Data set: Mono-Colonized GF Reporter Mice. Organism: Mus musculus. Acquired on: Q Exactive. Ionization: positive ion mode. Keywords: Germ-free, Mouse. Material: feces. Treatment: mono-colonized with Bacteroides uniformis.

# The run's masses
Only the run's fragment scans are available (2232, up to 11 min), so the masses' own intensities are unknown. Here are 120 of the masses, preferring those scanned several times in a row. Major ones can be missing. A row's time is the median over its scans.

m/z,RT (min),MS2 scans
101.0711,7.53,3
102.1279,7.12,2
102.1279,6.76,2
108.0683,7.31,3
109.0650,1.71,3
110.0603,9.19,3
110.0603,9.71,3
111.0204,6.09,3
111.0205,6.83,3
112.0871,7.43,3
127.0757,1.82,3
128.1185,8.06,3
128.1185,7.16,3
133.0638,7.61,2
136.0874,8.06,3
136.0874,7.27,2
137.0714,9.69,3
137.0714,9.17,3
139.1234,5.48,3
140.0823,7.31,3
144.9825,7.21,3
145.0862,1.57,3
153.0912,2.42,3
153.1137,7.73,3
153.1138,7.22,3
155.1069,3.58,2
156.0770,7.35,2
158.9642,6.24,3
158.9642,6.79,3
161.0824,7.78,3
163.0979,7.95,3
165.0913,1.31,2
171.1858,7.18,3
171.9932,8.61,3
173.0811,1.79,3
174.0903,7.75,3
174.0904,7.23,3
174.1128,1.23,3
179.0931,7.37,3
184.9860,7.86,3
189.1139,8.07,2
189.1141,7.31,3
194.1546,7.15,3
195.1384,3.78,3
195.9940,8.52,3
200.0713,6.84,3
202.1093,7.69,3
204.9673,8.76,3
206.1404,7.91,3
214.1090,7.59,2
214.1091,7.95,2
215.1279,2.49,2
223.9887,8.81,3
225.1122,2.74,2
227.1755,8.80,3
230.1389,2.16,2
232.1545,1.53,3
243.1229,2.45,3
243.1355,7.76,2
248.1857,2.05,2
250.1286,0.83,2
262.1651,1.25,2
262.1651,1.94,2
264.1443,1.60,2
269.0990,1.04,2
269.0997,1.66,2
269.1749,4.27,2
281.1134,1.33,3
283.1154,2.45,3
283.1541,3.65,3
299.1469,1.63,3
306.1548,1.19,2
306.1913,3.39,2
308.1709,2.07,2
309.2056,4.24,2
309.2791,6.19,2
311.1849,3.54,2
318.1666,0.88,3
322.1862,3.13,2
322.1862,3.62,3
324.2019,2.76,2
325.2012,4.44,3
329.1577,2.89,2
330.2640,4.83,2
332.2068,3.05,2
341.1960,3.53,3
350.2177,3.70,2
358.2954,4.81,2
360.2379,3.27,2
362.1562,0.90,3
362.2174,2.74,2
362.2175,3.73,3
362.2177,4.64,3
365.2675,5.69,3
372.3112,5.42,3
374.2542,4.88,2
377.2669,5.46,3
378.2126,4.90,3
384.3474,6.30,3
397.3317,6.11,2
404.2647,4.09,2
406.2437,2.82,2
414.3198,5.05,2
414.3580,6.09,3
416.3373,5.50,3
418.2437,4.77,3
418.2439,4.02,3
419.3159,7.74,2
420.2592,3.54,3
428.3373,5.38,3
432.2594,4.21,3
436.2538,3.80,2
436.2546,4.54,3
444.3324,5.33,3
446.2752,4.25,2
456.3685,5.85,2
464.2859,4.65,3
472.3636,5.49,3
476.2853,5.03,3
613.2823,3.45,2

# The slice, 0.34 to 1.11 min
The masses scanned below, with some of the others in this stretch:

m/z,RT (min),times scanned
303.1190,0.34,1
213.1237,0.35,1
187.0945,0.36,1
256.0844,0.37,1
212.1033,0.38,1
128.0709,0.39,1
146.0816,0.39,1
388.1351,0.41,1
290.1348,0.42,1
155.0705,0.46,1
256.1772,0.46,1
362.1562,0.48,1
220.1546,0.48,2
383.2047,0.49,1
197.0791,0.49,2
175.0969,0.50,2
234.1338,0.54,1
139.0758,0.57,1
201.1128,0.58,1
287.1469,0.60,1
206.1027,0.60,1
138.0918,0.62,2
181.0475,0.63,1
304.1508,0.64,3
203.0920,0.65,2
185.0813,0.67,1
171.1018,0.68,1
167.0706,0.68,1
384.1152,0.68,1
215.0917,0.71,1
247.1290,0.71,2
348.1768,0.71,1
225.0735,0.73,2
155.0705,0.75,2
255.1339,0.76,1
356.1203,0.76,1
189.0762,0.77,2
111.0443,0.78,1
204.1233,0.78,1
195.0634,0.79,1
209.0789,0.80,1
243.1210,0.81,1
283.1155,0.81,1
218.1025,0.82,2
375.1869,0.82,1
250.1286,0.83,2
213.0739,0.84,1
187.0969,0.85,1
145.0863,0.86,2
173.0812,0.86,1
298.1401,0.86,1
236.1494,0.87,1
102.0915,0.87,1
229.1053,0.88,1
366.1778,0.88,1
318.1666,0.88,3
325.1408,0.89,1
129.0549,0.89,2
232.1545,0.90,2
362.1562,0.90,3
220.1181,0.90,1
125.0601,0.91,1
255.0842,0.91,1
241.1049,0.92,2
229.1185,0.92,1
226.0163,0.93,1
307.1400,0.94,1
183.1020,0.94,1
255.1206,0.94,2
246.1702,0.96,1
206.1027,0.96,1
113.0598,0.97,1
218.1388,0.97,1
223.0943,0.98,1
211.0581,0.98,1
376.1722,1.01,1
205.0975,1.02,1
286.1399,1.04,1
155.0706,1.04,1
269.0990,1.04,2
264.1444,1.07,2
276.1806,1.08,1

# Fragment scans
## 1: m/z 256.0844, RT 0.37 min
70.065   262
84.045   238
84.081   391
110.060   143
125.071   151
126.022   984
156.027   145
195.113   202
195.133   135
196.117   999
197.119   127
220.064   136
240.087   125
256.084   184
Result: Precursor loses 2 H2O to 220.064. Fragments with one fitting formula: 125.071 C6H9N2O+, 110.060 C6H8NO+, 84.081 C5H10N+, 84.045 C4H6NO+, 70.065 C4H8N+.

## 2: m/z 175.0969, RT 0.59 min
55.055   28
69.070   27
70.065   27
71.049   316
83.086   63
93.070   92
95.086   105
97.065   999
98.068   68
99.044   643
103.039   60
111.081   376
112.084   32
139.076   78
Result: Composition C8H15O4+; not identified further. (p = 0.99).
Peak assignments:
  139.076 C8H11O2+ (loss of 2 H2O)
  111.081 C7H11O+ (loss of CH2O2 + H2O)
  103.039 C4H7O3+ (loss of C4H8O)
  99.044 C5H7O2+ (loss of C3H8O2)
  97.065 C6H9O+ (loss of C2H6O3)
  95.086 C7H11+ (loss of CH4O4)
  93.070 C7H9+
  83.086 C6H11+ (loss of C2H4O4)
  71.049 C4H7O+ (loss of C4H8O3)

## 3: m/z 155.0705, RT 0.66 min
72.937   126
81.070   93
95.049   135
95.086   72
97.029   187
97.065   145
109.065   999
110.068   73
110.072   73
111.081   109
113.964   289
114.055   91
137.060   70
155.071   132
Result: Ion formula probably C8H11O3+. (p = 0.62).
Peak assignments:
  155.071 precursor
  137.060 C8H9O2+ (loss of H2O)
  111.081 C7H11O+ (loss of CO2)
  109.065 C7H9O+ (loss of CH2O2)
  97.065 C6H9O+ (loss of C2H2O2)
  97.029 C5H5O2+ (loss of C3H6O)
  95.049 C6H7O+ (loss of C2H4O2)
  81.070 C6H9+ (loss of C2H2O3)

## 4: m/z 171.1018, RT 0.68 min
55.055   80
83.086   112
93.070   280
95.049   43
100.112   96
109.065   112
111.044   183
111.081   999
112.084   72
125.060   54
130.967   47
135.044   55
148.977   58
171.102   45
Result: Composition C9H15O3+; not identified further. (p = 0.99).
Peak assignments:
  171.102 precursor
  125.060 C7H9O2+ (loss of C2H6O)
  111.081 C7H11O+ (loss of C2H4O2)
  111.044 C6H7O2+ (loss of C3H8O)
  109.065 C7H9O+ (loss of C2H6O2)
  95.049 C6H7O+ (loss of C3H8O2)
  93.070 C7H9+ (loss of C2H6O3)
  83.086 C6H11+ (loss of C3H4O3)
  55.055 C4H7+ (loss of C5H8O3)

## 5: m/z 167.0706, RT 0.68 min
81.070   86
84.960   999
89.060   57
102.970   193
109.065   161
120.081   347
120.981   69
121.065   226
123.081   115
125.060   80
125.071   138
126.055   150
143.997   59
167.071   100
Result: Precursor loses CH2O2 to 121.065. Fragments with one fitting formula: 126.055 C6H8NO2+, 125.071 C6H9N2O+, 125.060 C7H9O2+, 121.065 C8H9O+, 109.065 C7H9O+, 89.060 C4H9O2+, 81.070 C6H9+.

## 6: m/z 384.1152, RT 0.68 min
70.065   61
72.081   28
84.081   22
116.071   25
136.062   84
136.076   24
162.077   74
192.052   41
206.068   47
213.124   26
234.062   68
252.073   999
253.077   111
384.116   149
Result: Putatively S-N6-succinyladenosine (C14H17N5O8, [M+H]+): O=C(O)CC(Nc1ncnc2c1ncn2C1OC(CO)C(O)C1O)C(=O)O.
Peak assignments:
  384.116 precursor
  252.073 C9H10N5O4+ (piece *n1cnc2c(NC(CC(=O)O)C(=O)O)ncnc21)
  206.068 C8H8N5O2+ (loss of C6H10O6)
  192.052 C7H6N5O2+ (loss of C7H12O6)
  162.077 C7H8N5+
  136.062 C5H6N5+ protonated adenine

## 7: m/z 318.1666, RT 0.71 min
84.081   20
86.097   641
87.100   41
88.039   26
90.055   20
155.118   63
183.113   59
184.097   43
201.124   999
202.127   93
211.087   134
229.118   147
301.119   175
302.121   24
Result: Ion C13H24N3O6+, likely [M+H]+ of C13H23N3O6; structure open. (p = 1.00).
Structure candidates for C13H23N3O6 [M+H]+, most likely first:
  16% Asp-Ile-Ala, CCC(C)C(NC(=O)C(N)CC(=O)O)C(=O)NC(C)C(=O)O
  9% Leu-Asp-Ala, CC(C)CC(N)C(=O)NC(CC(=O)O)C(=O)NC(C)C(=O)O
  7% Asp-Leu-Ala, CC(C)CC(NC(=O)C(N)CC(=O)O)C(=O)NC(C)C(=O)O
  4% Ile-Asp-Ala, CCC(C)C(N)C(=O)NC(CC(=O)O)C(=O)NC(C)C(=O)O
  64% other
Peak assignments:
  229.118 C10H17N2O4+ (loss of C3H7NO2)
  201.124 C9H17N2O3+ (loss of C4H7NO3)
  184.097 C9H14NO3+ (loss of C4H10N2O3)
  183.113 C9H15N2O2+ (loss of C4H9NO4)
  155.118 C8H15N2O+ (loss of C5H9NO5)
  86.097 C5H12N+

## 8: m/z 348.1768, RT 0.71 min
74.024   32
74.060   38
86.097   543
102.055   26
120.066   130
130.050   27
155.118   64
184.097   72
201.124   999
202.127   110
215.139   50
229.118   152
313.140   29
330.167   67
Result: Ion C14H26N3O7+, likely [M+H]+ of C14H25N3O7; structure open. (p = 1.00).
Structure candidates for C14H25N3O7 [M+H]+, most likely first:
  20% Asp-Leu-Thr, CC(C)CC(NC(=O)C(N)CC(=O)O)C(=O)NC(C(=O)O)C(C)O
  13% Asp-Ile-Thr, CCC(C)C(NC(=O)C(N)CC(=O)O)C(=O)NC(C(=O)O)C(C)O
  67% other
Peak assignments:
  330.167 C14H24N3O6+ (loss of H2O)
  229.118 C10H17N2O4+ (loss of C4H9NO3)
  215.139 C10H19N2O3+ (loss of C4H7NO4)
  201.124 C9H17N2O3+ (loss of C5H9NO4)
  184.097 C9H14NO3+ (loss of C5H12N2O4)
  155.118 C8H15N2O+ (loss of C6H11NO6)
  120.066 C4H10NO3+
  86.097 C5H12N+

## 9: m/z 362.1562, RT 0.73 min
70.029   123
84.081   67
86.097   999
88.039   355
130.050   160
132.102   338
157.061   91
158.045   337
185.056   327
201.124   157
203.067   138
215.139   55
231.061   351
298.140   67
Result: Ion C14H24N3O8+, likely [M+H]+ of C14H23N3O8; structure open. (p = 0.97).
Structure candidates for C14H23N3O8 [M+H]+, most likely first:
  12% Asp-Asp-Ile, CCC(C)C(NC(=O)C(CC(=O)O)NC(=O)C(N)CC(=O)O)C(=O)O
  11% Asp-Asp-Leu, CC(C)CC(NC(=O)C(CC(=O)O)NC(=O)C(N)CC(=O)O)C(=O)O
  77% other
Peak assignments:
  298.140 C13H20N3O5+ (loss of CH2O2 + H2O)
  231.061 C8H11N2O6+ (loss of C6H13NO2)
  215.139 C10H19N2O3+ (loss of C4H5NO5)
  203.067 C7H11N2O5+ (loss of C7H13NO3)
  201.124 C9H17N2O3+ (loss of C5H7NO5)
  185.056 C7H9N2O4+ (loss of C7H15NO4)
  158.045 C6H8NO4+
  157.061 C6H9N2O3+
  132.102 C6H14NO2+
  130.050 C5H8NO3+
  88.039 C3H6NO2+
  86.097 C5H12N+
  84.081 C5H10N+
  70.029 C3H4NO+

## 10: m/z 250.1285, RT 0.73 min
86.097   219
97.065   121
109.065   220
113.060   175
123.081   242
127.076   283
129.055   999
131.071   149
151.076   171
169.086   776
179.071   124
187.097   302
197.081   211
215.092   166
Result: Composition C10H20NO6+; not identified further. (p = 1.00).
Peak assignments:
  215.092 C10H15O5+ (loss of H2O + NH3)
  197.081 C10H13O4+ (loss of 2 H2O + NH3)
  187.097 C9H15O4+ (loss of CH5NO2)
  179.071 C10H11O3+
  169.086 C9H13O3+
  151.076 C9H11O2+
  131.071 C6H11O3+ (loss of C4H9NO3)
  129.055 C6H9O3+ (loss of C4H11NO3)
  127.076 C7H11O2+ (loss of C3H9NO4)
  113.060 C6H9O2+ (loss of C4H11NO4)
  109.065 C7H9O+
  97.065 C6H9O+ (loss of C4H11NO5)

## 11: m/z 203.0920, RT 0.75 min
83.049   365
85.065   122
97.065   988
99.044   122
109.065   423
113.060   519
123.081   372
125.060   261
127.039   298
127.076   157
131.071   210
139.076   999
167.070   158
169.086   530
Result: Ion formula probably C9H15O5+. (p = 0.82).
Peak assignments:
  167.070 C9H11O3+ (loss of 2 H2O)
  139.076 C8H11O2+ (loss of CH2O2 + H2O)
  131.071 C6H11O3+ (loss of C3H4O2)
  127.076 C7H11O2+ (loss of C2H4O3)
  127.039 C6H7O3+ (loss of C3H8O2)
  125.060 C7H9O2+ (loss of C2H6O3)
  113.060 C6H9O2+ (loss of C3H6O3)
  109.065 C7H9O+ (loss of C2H6O4)
  99.044 C5H7O2+ (loss of C4H8O3)
  97.065 C6H9O+ (loss of C3H6O4)
  85.065 C5H9O+ (loss of C4H6O4)
  83.049 C5H7O+ (loss of C4H8O4)

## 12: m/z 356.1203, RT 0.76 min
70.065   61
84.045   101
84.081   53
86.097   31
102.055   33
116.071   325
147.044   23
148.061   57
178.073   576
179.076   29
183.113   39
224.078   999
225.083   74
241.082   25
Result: Ion C13H18N5O7+, likely [M+H]+ of C13H17N5O7; structure open. (p = 0.97). Class: Purine nucleosides.
Structure candidates for C13H17N5O7 [M+H]+, most likely first:
  39% CC(Nc1nc(O)c2ncn(C3OC(CO)C(O)C3O)c2n1)C(=O)O
  4% CC(C(=O)O)C12N=CN(C3OC(CO)C(O)C3O)C1=NC(=N)NC2=O
  57% other
Peak assignments:
  224.078 C8H10N5O3+ (loss of C5H8O4)
  178.073 C7H8N5O+ (loss of C6H10O6)
  148.061 C5H10NO4+
  116.071 C5H10NO2+
  84.081 C5H10N+
  84.045 C4H6NO+
  70.065 C4H8N+

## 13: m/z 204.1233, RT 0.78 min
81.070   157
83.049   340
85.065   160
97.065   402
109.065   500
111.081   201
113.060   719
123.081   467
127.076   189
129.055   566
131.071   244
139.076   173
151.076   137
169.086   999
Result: Composition C9H18NO4+; not identified further. (p = 1.00).
Peak assignments:
  169.086 C9H13O3+ (loss of H2O + NH3)
  151.076 C9H11O2+ (loss of 2 H2O + NH3)
  139.076 C8H11O2+
  131.071 C6H11O3+ (loss of C3H7NO)
  129.055 C6H9O3+ (loss of C3H9NO)
  127.076 C7H11O2+ (loss of C2H7NO2)
  113.060 C6H9O2+ (loss of C3H9NO2)
  111.081 C7H11O+ (loss of C2H7NO3)
  109.065 C7H9O+
  97.065 C6H9O+ (loss of C3H9NO3)
  85.065 C5H9O+ (loss of C4H9NO3)
  83.049 C5H7O+ (loss of C4H11NO3)
  81.070 C6H9+ (loss of C3H9NO4)

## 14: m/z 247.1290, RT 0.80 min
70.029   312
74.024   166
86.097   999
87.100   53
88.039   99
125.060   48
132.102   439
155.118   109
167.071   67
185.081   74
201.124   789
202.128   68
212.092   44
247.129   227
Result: Ion C10H19N2O5+, likely [M+H]+ of C10H18N2O5; structure open. (p = 0.97).
Structure candidates for C10H18N2O5 [M+H]+, most likely first:
  43% beta-Aspartylleucine, CC(C)CC(NC(=O)CC(N)C(=O)O)C(=O)O
  3% Asp-Ile, CCC(C)C(NC(=O)C(N)CC(=O)O)C(=O)O
  54% other
Peak assignments:
  247.129 precursor
  212.092 C10H14NO4+ (loss of H2O + NH3)
  201.124 C9H17N2O3+ (loss of CH2O2)
  185.081 C9H13O4+ (loss of CH6N2O)
  167.071 C9H11O3+
  155.118 C8H15N2O+ (loss of C2H4O4)
  132.102 C6H14NO2+ (loss of C4H5NO3)
  125.060 C7H9O2+ (loss of C3H10N2O3)
  88.039 C3H6NO2+ (loss of C7H13NO3)
  86.097 C5H12N+ (loss of C5H7NO5)
  74.024 C2H4NO2+ (loss of C8H15NO3)
  70.029 C3H4NO+ (loss of C7H15NO4)

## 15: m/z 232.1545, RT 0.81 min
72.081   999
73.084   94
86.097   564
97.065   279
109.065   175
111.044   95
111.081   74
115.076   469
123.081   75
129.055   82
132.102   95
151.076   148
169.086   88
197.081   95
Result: Composition C11H22NO4+; not identified further. (p = 1.00). Class: Carboxylic acids and derivatives.
Peak assignments:
  169.086 C9H13O3+
  151.076 C9H11O2+
  132.102 C6H14NO2+ (loss of C5H8O2)
  129.055 C6H9O3+ (loss of C5H13NO)
  115.076 C6H11O2+ (loss of C5H11NO2)
  111.081 C7H11O+ (loss of C4H11NO3)
  111.044 C6H7O2+
  109.065 C7H9O+
  97.065 C6H9O+ (loss of C5H13NO3)
  86.097 C5H12N+ (loss of C6H10O4)
  72.081 C4H10N+ (loss of C7H12O4)

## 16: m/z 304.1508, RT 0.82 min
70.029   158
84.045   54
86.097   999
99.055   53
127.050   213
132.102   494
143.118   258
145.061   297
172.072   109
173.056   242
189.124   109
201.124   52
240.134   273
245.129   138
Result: Ion C12H22N3O6+, likely [M+H]+ of C12H21N3O6; structure open. (p = 0.98). Class: Polypeptides.
Structure candidates for C12H21N3O6 [M+H]+, most likely first:
  16% Asp-Gly-Leu, CC(C)CC(NC(=O)CNC(=O)C(N)CC(=O)O)C(=O)O
  9% Asp-Gly-Ile, CCC(C)C(NC(=O)CNC(=O)C(N)CC(=O)O)C(=O)O
  75% other
Peak assignments:
  240.134 C11H18N3O3+ (loss of CH2O2 + H2O)
  201.124 C9H17N2O3+ (loss of C3H5NO3)
  189.124 C8H17N2O3+ (loss of C4H5NO3)
  173.056 C6H9N2O4+ (loss of C6H13NO2)
  172.072 C6H10N3O3+ (loss of C6H12O3)
  145.061 C5H9N2O3+ (loss of C7H13NO3)
  143.118 C7H15N2O+ (loss of C5H7NO5)
  132.102 C6H14NO2+ (loss of C6H8N2O4)
  127.050 C5H7N2O2+ (loss of C7H15NO4)
  99.055 C4H7N2O+
  86.097 C5H12N+
  84.045 C4H6NO+
  70.029 C3H4NO+

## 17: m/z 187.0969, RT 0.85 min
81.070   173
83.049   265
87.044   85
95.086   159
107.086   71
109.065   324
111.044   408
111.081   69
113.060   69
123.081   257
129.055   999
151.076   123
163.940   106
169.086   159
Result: Composition C9H15O4+; not identified further. (p = 0.99).
Peak assignments:
  169.086 C9H13O3+ (loss of H2O)
  151.076 C9H11O2+ (loss of 2 H2O)
  129.055 C6H9O3+ (loss of C3H6O)
  113.060 C6H9O2+ (loss of C3H6O2)
  111.081 C7H11O+ (loss of C2H4O3)
  111.044 C6H7O2+ (loss of C3H8O2)
  109.065 C7H9O+ (loss of C2H6O3)
  107.086 C8H11+ (loss of CH4O4)
  95.086 C7H11+ (loss of C2H4O4)
  87.044 C4H7O2+ (loss of C5H8O2)
  83.049 C5H7O+ (loss of C4H8O3)
  81.070 C6H9+ (loss of C3H6O4)

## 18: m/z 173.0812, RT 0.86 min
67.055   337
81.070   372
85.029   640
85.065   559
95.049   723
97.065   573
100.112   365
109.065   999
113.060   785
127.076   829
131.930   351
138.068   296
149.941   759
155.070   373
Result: Composition C8H13O4+; not identified further. (p = 1.00).
Peak assignments:
  155.070 C8H11O3+ (loss of H2O)
  138.068 C8H10O2+•
  127.076 C7H11O2+ (loss of CH2O2)
  113.060 C6H9O2+ (loss of C2H4O2)
  109.065 C7H9O+ (loss of CH2O2 + H2O)
  97.065 C6H9O+ (loss of C2H4O3)
  95.049 C6H7O+ (loss of C2H6O3)
  85.065 C5H9O+ (loss of C3H4O3)
  85.029 C4H5O2+ (loss of C4H8O2)
  81.070 C6H9+ (loss of C2H4O4)
  67.055 C5H7+ (loss of C3H6O4)

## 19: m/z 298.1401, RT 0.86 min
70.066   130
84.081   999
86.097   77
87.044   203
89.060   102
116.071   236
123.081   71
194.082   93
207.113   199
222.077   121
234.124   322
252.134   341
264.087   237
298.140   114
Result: Composition C13H20N3O5+; not identified further. A better scan would help confirm this. (p = 0.92).
Peak assignments:
  298.140 precursor
  252.134 C12H18N3O3+ (loss of CH2O2)
  234.124 C12H16N3O2+ (loss of CH2O2 + H2O)
  222.077 C11H12NO4+ (loss of C2H8N2O)
  207.113 C11H15N2O2+ (loss of C2H5NO3)
  194.082 C10H12NO3+ (loss of C3H8N2O2)
  116.071 C5H10NO2+ (loss of C8H10N2O3)
  89.060 C4H9O2+
  87.044 C4H7O2+
  86.097 C5H12N+
  84.081 C5H10N+
  70.066 C4H8N+

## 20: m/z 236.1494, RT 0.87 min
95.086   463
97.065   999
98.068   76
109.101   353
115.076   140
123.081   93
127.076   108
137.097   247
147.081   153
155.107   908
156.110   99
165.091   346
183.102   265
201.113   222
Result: Ion C10H22NO5+, likely [M+NH4]+ of C10H18O5; structure open. (p = 0.99).
Peak assignments:
  201.113 C10H17O4+ (loss of H2O + NH3)
  183.102 C10H15O3+ (loss of 2 H2O + NH3)
  165.091 C10H13O2+
  155.107 C9H15O2+
  147.081 C10H11O+
  127.076 C7H11O2+
  115.076 C6H11O2+ (loss of C4H11NO3)
  109.101 C8H13+
  97.065 C6H9O+
  95.086 C7H11+

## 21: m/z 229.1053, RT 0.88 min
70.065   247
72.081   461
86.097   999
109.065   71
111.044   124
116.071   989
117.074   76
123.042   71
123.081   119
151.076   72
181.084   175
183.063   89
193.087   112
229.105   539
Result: Fragments with one fitting formula: 111.044 C6H7O2+, 109.065 C7H9O+, 86.097 C5H12N+, 72.081 C4H10N+, 70.065 C4H8N+.

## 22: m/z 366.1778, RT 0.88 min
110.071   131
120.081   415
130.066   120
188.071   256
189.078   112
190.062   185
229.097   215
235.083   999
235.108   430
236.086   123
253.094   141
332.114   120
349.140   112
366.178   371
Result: Candidate ion formulas, none certain: C16H24N5O5+ 0.39. Fragments with one fitting formula: 130.066 C9H8N+, 120.081 C8H10N+, 110.071 C5H8N3+.

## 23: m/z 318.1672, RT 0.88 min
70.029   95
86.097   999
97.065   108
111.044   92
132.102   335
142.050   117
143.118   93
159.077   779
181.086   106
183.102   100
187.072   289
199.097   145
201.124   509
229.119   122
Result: Ion C13H24N3O6+, likely [M+H]+ of C13H23N3O6; structure open. (p = 0.95).
Peak assignments:
  229.119 C10H17N2O4+ (loss of C3H7NO2)
  201.124 C9H17N2O3+ (loss of C4H7NO3)
  199.097 C10H15O4+ (loss of C3H9N3O2)
  187.072 C7H11N2O4+ (loss of C6H13NO2)
  183.102 C10H15O3+ (loss of C3H9N3O3)
  181.086 C10H13O3+ (loss of C3H11N3O3)
  159.077 C6H11N2O3+ (loss of C7H13NO3)
  143.118 C7H15N2O+ (loss of C6H9NO5)
  142.050 C6H8NO3+ (loss of C7H16N2O3)
  132.102 C6H14NO2+ (loss of C7H10N2O4)
  111.044 C6H7O2+
  97.065 C6H9O+
  86.097 C5H12N+
  70.029 C3H4NO+

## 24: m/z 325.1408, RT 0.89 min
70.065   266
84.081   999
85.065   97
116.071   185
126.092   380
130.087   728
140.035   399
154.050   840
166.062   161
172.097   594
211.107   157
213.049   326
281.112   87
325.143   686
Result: Candidate ion formulas, none certain: C15H21N2O6+ 0.57. If right, neutral C15H20N2O6, [M+H]+. If C15H21N2O6+: assigned ions: 172.097 C8H14NO3+, 154.050 C7H8NO3+, 140.035 C6H6NO3+, 130.087 C6H12NO2+, 126.092 C7H12NO+, 116.071 C5H10NO2+, 85.065 C5H9O+, 84.081 C5H10N+, 70.065 C4H8N+.

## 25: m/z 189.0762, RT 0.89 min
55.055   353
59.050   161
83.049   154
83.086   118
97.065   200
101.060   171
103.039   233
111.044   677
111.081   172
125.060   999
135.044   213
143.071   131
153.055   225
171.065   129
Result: Ion C8H13O5+, likely [M+H]+ of C8H12O5; structure open. (p = 0.77).
Peak assignments:
  171.065 C8H11O4+ (loss of H2O)
  153.055 C8H9O3+ (loss of 2 H2O)
  143.071 C7H11O3+ (loss of CH2O2)
  135.044 C8H7O2+ (loss of 3 H2O)
  125.060 C7H9O2+ (loss of CH2O2 + H2O)
  111.081 C7H11O+ (loss of CH2O4)
  111.044 C6H7O2+ (loss of C2H6O3)
  103.039 C4H7O3+ (loss of C4H6O2)
  101.060 C5H9O2+ (loss of C3H4O3)
  97.065 C6H9O+ (loss of C2H4O4)
  83.086 C6H11+ (loss of C2H2O5)
  83.049 C5H7O+ (loss of C3H6O4)
  59.050 C3H7O+ (loss of C5H6O4)
  55.055 C4H7+ (loss of C4H6O5)

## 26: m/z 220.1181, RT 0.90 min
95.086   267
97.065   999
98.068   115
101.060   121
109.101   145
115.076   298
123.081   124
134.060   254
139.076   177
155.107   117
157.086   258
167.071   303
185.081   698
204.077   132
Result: Composition C9H18NO5+; not identified further. (p = 1.00).
Peak assignments:
  185.081 C9H13O4+ (loss of H2O + NH3)
  167.071 C9H11O3+ (loss of 2 H2O + NH3)
  157.086 C8H13O3+ (loss of CH5NO2)
  139.076 C8H11O2+
  115.076 C6H11O2+ (loss of C3H7NO3)
  109.101 C8H13+ (loss of CH5NO5)
  101.060 C5H9O2+ (loss of C4H9NO3)
  97.065 C6H9O+ (loss of C3H9NO4)
  95.086 C7H11+ (loss of C2H7NO5)

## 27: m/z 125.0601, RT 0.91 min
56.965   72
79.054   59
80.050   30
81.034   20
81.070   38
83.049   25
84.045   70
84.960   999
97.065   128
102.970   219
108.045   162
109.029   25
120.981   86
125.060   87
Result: Composition C7H9O2+; not identified further. Some main peaks are unassigned, so the spectrum may be mixed.

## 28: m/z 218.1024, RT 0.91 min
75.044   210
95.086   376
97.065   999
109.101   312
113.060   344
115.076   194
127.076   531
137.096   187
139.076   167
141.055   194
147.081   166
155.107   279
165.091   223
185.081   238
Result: Composition C9H16NO5+; not identified further. (p = 0.93).
Peak assignments:
  141.055 C7H9O3+ (loss of C2H7NO2)
  139.076 C8H11O2+ (loss of CH5NO3)
  127.076 C7H11O2+ (loss of C2H5NO3)
  115.076 C6H11O2+ (loss of C3H5NO3)
  113.060 C6H9O2+ (loss of C3H7NO3)
  109.101 C8H13+ (loss of CH3NO5)
  97.065 C6H9O+ (loss of C3H7NO4)
  95.086 C7H11+ (loss of C2H5NO5)
  75.044 C3H7O2+ (loss of C6H9NO3)

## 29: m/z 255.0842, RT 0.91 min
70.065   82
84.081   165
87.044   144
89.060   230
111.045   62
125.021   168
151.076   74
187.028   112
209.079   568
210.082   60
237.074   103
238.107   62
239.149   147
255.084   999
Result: Precursor loses H2O to 237.074, CH2O2 to 209.079. Fragments with one fitting formula: 111.045 C6H7O2+, 89.060 C4H9O2+, 87.044 C4H7O2+, 84.081 C5H10N+, 70.065 C4H8N+.

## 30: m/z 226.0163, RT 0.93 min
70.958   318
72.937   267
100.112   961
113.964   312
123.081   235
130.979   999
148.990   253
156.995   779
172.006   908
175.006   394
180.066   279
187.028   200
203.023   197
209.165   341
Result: Probably not a sample metabolite as such: iron adduct ion, FeC8H12NO3+. (p = 0.86)

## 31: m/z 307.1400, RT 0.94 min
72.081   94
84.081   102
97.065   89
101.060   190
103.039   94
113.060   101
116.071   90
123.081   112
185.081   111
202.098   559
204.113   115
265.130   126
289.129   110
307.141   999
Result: Ion formula probably C14H19N4O4+. A better scan would help confirm this. (p = 0.81).
Peak assignments:
  307.141 precursor
  289.129 C14H17N4O3+ (loss of H2O)
  265.130 C12H17N4O3+ (loss of C2H2O)
  204.113 C11H14N3O+ (loss of C3H5NO3)
  202.098 C11H12N3O+ (loss of C3H7NO3)
  185.081 C9H13O4+ (loss of C5H6N4)
  116.071 C5H10NO2+ (loss of C9H9N3O2)
  113.060 C6H9O2+ (loss of C8H10N4O2)
  103.039 C4H7O3+
  101.060 C5H9O2+
  97.065 C6H9O+
  84.081 C5H10N+
  72.081 C4H10N+

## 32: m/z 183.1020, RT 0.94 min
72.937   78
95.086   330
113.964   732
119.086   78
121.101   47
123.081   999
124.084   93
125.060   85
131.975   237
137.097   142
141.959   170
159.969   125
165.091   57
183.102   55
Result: Ion C10H15O3+, likely [M+H]+ of C10H14O3; structure open. (p = 0.79).
Peak assignments:
  183.102 precursor
  165.091 C10H13O2+ (loss of H2O)
  125.060 C7H9O2+ (loss of C3H6O)
  119.086 C9H11+ (loss of CH2O2 + H2O)
  95.086 C7H11+ (loss of C3H4O3)

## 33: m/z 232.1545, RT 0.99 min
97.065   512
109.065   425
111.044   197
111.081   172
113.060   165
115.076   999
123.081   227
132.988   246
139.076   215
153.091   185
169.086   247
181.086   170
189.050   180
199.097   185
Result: Ion C11H22NO4+, likely [M+NH4]+ of C11H18O4; structure open. (p = 0.92).
Peak assignments:
  169.086 C9H13O3+
  153.091 C9H13O2+
  139.076 C8H11O2+
  115.076 C6H11O2+ (loss of C5H11NO2)
  113.060 C6H9O2+ (loss of C5H13NO2)
  111.081 C7H11O+ (loss of C4H11NO3)
  111.044 C6H7O2+
  109.065 C7H9O+
  97.065 C6H9O+ (loss of C5H13NO3)

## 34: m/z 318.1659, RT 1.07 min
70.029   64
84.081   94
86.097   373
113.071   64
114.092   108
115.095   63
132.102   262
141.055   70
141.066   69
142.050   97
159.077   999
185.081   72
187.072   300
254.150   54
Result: Ion C13H24N3O6+, likely [M+H]+ of C13H23N3O6; structure open. (p = 0.94). Class: Polypeptides.
Structure candidates for C13H23N3O6 [M+H]+, most likely first:
  17% Asp-Ala-Leu, CC(C)CC(NC(=O)C(C)NC(=O)C(N)CC(=O)O)C(=O)O
  11% Asp-Ala-Ile, CCC(C)C(NC(=O)C(C)NC(=O)C(N)CC(=O)O)C(=O)O
  72% other
Peak assignments:
  254.150 C12H20N3O3+ (loss of CH2O2 + H2O)
  187.072 C7H11N2O4+ (loss of C6H13NO2)
  185.081 C9H13O4+ (loss of C4H11N3O2)
  159.077 C6H11N2O3+ (loss of C7H13NO3)
  142.050 C6H8NO3+ (loss of C7H16N2O3)
  141.066 C6H9N2O2+ (loss of C7H15NO4)
  141.055 C7H9O3+ (loss of C6H15N3O3)
  132.102 C6H14NO2+ (loss of C7H10N2O4)
  114.092 C6H12NO+
  113.071 C5H9N2O+
  86.097 C5H12N+
  84.081 C5H10N+
  70.029 C3H4NO+

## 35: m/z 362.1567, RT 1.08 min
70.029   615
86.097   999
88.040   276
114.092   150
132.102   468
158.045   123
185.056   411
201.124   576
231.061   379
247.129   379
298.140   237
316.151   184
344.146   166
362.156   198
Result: Ion C14H24N3O8+, likely [M+H]+ of C14H23N3O8; structure open. (p = 0.96).
Structure candidates for C14H23N3O8 [M+H]+, most likely first:
  12% Asp-Asp-Ile, CCC(C)C(NC(=O)C(CC(=O)O)NC(=O)C(N)CC(=O)O)C(=O)O
  11% Asp-Asp-Leu, CC(C)CC(NC(=O)C(CC(=O)O)NC(=O)C(N)CC(=O)O)C(=O)O
  77% other
Peak assignments:
  362.156 precursor
  344.146 C14H22N3O7+ (loss of H2O)
  316.151 C13H22N3O6+ (loss of CH2O2)
  298.140 C13H20N3O5+ (loss of CH2O2 + H2O)
  247.129 C10H19N2O5+ (loss of C4H5NO3)
  231.061 C8H11N2O6+ (loss of C6H13NO2)
  201.124 C9H17N2O3+ (loss of C5H7NO5)
  185.056 C7H9N2O4+ (loss of C7H15NO4)
  158.045 C6H8NO4+
  132.102 C6H14NO2+
  114.092 C6H12NO+
  88.040 C3H6NO2+
  86.097 C5H12N+
  70.029 C3H4NO+

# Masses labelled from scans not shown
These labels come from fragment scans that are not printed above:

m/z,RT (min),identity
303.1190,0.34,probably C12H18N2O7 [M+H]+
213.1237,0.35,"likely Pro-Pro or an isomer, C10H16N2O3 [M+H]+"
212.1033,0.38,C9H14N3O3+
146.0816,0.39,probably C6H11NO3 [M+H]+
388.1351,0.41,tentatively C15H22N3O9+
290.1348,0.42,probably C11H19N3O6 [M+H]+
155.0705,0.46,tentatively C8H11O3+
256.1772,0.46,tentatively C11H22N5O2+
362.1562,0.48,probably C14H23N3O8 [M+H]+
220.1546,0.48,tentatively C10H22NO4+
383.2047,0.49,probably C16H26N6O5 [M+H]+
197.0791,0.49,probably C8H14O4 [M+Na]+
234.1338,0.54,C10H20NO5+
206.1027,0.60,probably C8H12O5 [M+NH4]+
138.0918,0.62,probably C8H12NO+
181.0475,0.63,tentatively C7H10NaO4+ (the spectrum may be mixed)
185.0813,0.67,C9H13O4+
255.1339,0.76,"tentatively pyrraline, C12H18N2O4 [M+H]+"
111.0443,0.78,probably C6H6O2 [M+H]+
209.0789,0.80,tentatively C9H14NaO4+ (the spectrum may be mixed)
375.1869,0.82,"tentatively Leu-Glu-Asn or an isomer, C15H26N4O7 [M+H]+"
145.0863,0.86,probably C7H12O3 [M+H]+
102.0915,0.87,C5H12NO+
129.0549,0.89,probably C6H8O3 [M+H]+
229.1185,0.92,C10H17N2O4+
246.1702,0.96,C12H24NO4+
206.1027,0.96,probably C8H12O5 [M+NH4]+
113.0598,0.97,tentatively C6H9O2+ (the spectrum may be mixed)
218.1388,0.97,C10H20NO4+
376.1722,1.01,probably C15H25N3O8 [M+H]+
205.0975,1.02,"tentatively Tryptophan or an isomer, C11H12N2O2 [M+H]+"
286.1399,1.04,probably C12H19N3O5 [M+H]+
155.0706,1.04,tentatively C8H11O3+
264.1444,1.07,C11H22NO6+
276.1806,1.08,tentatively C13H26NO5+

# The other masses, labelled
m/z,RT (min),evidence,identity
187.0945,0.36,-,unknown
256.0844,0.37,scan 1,unknown
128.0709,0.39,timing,probably [M+H-H2O]+ of the molecule that gives 146.0816 (C6H11NO3)
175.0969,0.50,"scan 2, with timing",probably [M+H]+ of the molecule that gives 197.0791 (C8H14O4)
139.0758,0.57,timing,probably [M+H-2H2O]+ of the molecule that gives 197.0791 (C8H14O4)
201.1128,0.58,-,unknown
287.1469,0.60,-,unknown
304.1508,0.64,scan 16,probably C12H21N3O6 [M+H]+
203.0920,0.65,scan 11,tentatively C9H15O5+
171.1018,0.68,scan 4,C9H15O3+
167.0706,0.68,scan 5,unknown
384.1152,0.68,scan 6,"putatively S-N6-succinyladenosine, C14H17N5O8 [M+H]+"
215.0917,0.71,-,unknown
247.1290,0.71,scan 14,probably C10H18N2O5 [M+H]+
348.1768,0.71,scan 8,probably C14H25N3O7 [M+H]+
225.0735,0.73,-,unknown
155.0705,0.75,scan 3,tentatively C8H11O3+
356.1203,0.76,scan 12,probably C13H17N5O7 [M+H]+
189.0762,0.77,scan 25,probably C8H12O5 [M+H]+
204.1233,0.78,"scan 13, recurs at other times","C9H18NO4+ (perhaps background, or a peak's tail)"
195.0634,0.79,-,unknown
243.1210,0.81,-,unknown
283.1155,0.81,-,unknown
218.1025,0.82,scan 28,C9H16NO5+
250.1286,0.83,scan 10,C10H20NO6+
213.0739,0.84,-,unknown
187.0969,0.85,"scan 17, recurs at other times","C9H15O4+ (perhaps background, or a peak's tail)"
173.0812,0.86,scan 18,C8H13O4+
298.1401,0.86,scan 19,probably C13H20N3O5+
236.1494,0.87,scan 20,probably C10H18O5 [M+NH4]+
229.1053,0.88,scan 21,unknown
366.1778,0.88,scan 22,unknown
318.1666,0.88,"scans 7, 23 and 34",probably C13H23N3O6 [M+H]+
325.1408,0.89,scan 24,unknown
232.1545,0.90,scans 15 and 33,probably C11H18O4 [M+NH4]+
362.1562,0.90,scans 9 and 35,probably C14H23N3O8 [M+H]+
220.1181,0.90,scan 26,C9H18NO5+
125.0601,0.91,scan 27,probably C7H9O2+ (the spectrum may be mixed)
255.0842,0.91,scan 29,unknown
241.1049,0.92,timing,probably [M+Na]+ of the molecule that gives 236.1494 (C10H18O5)
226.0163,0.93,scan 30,probably an iron adduct ion
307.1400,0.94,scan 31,tentatively C14H19N4O4+
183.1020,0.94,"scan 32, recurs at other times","probably C10H14O3 [M+H]+ (perhaps background, or a peak's tail)"
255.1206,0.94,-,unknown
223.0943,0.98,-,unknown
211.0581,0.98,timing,probably [M+Na]+ of the molecule that gives 206.1027 (C8H12O5)
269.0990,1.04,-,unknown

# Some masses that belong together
- At 0.39 min, 2 masses probably come from one molecule, C6H11NO3: 146.0816 [M+H]+ and 128.0709 [M+H-H2O]+.
- At 0.49 min, 3 masses probably come from one molecule, C8H14O4: 197.0791 [M+Na]+, 175.0969 [M+H]+ and 139.0758 [M+H-2H2O]+.
- At 0.87 min, 2 masses probably come from one molecule, C10H18O5: 236.1494 [M+NH4]+ and 241.1049 [M+Na]+.
- At 0.96 min, 2 masses probably come from one molecule, C8H12O5: 206.1027 [M+NH4]+ and 211.0581 [M+Na]+.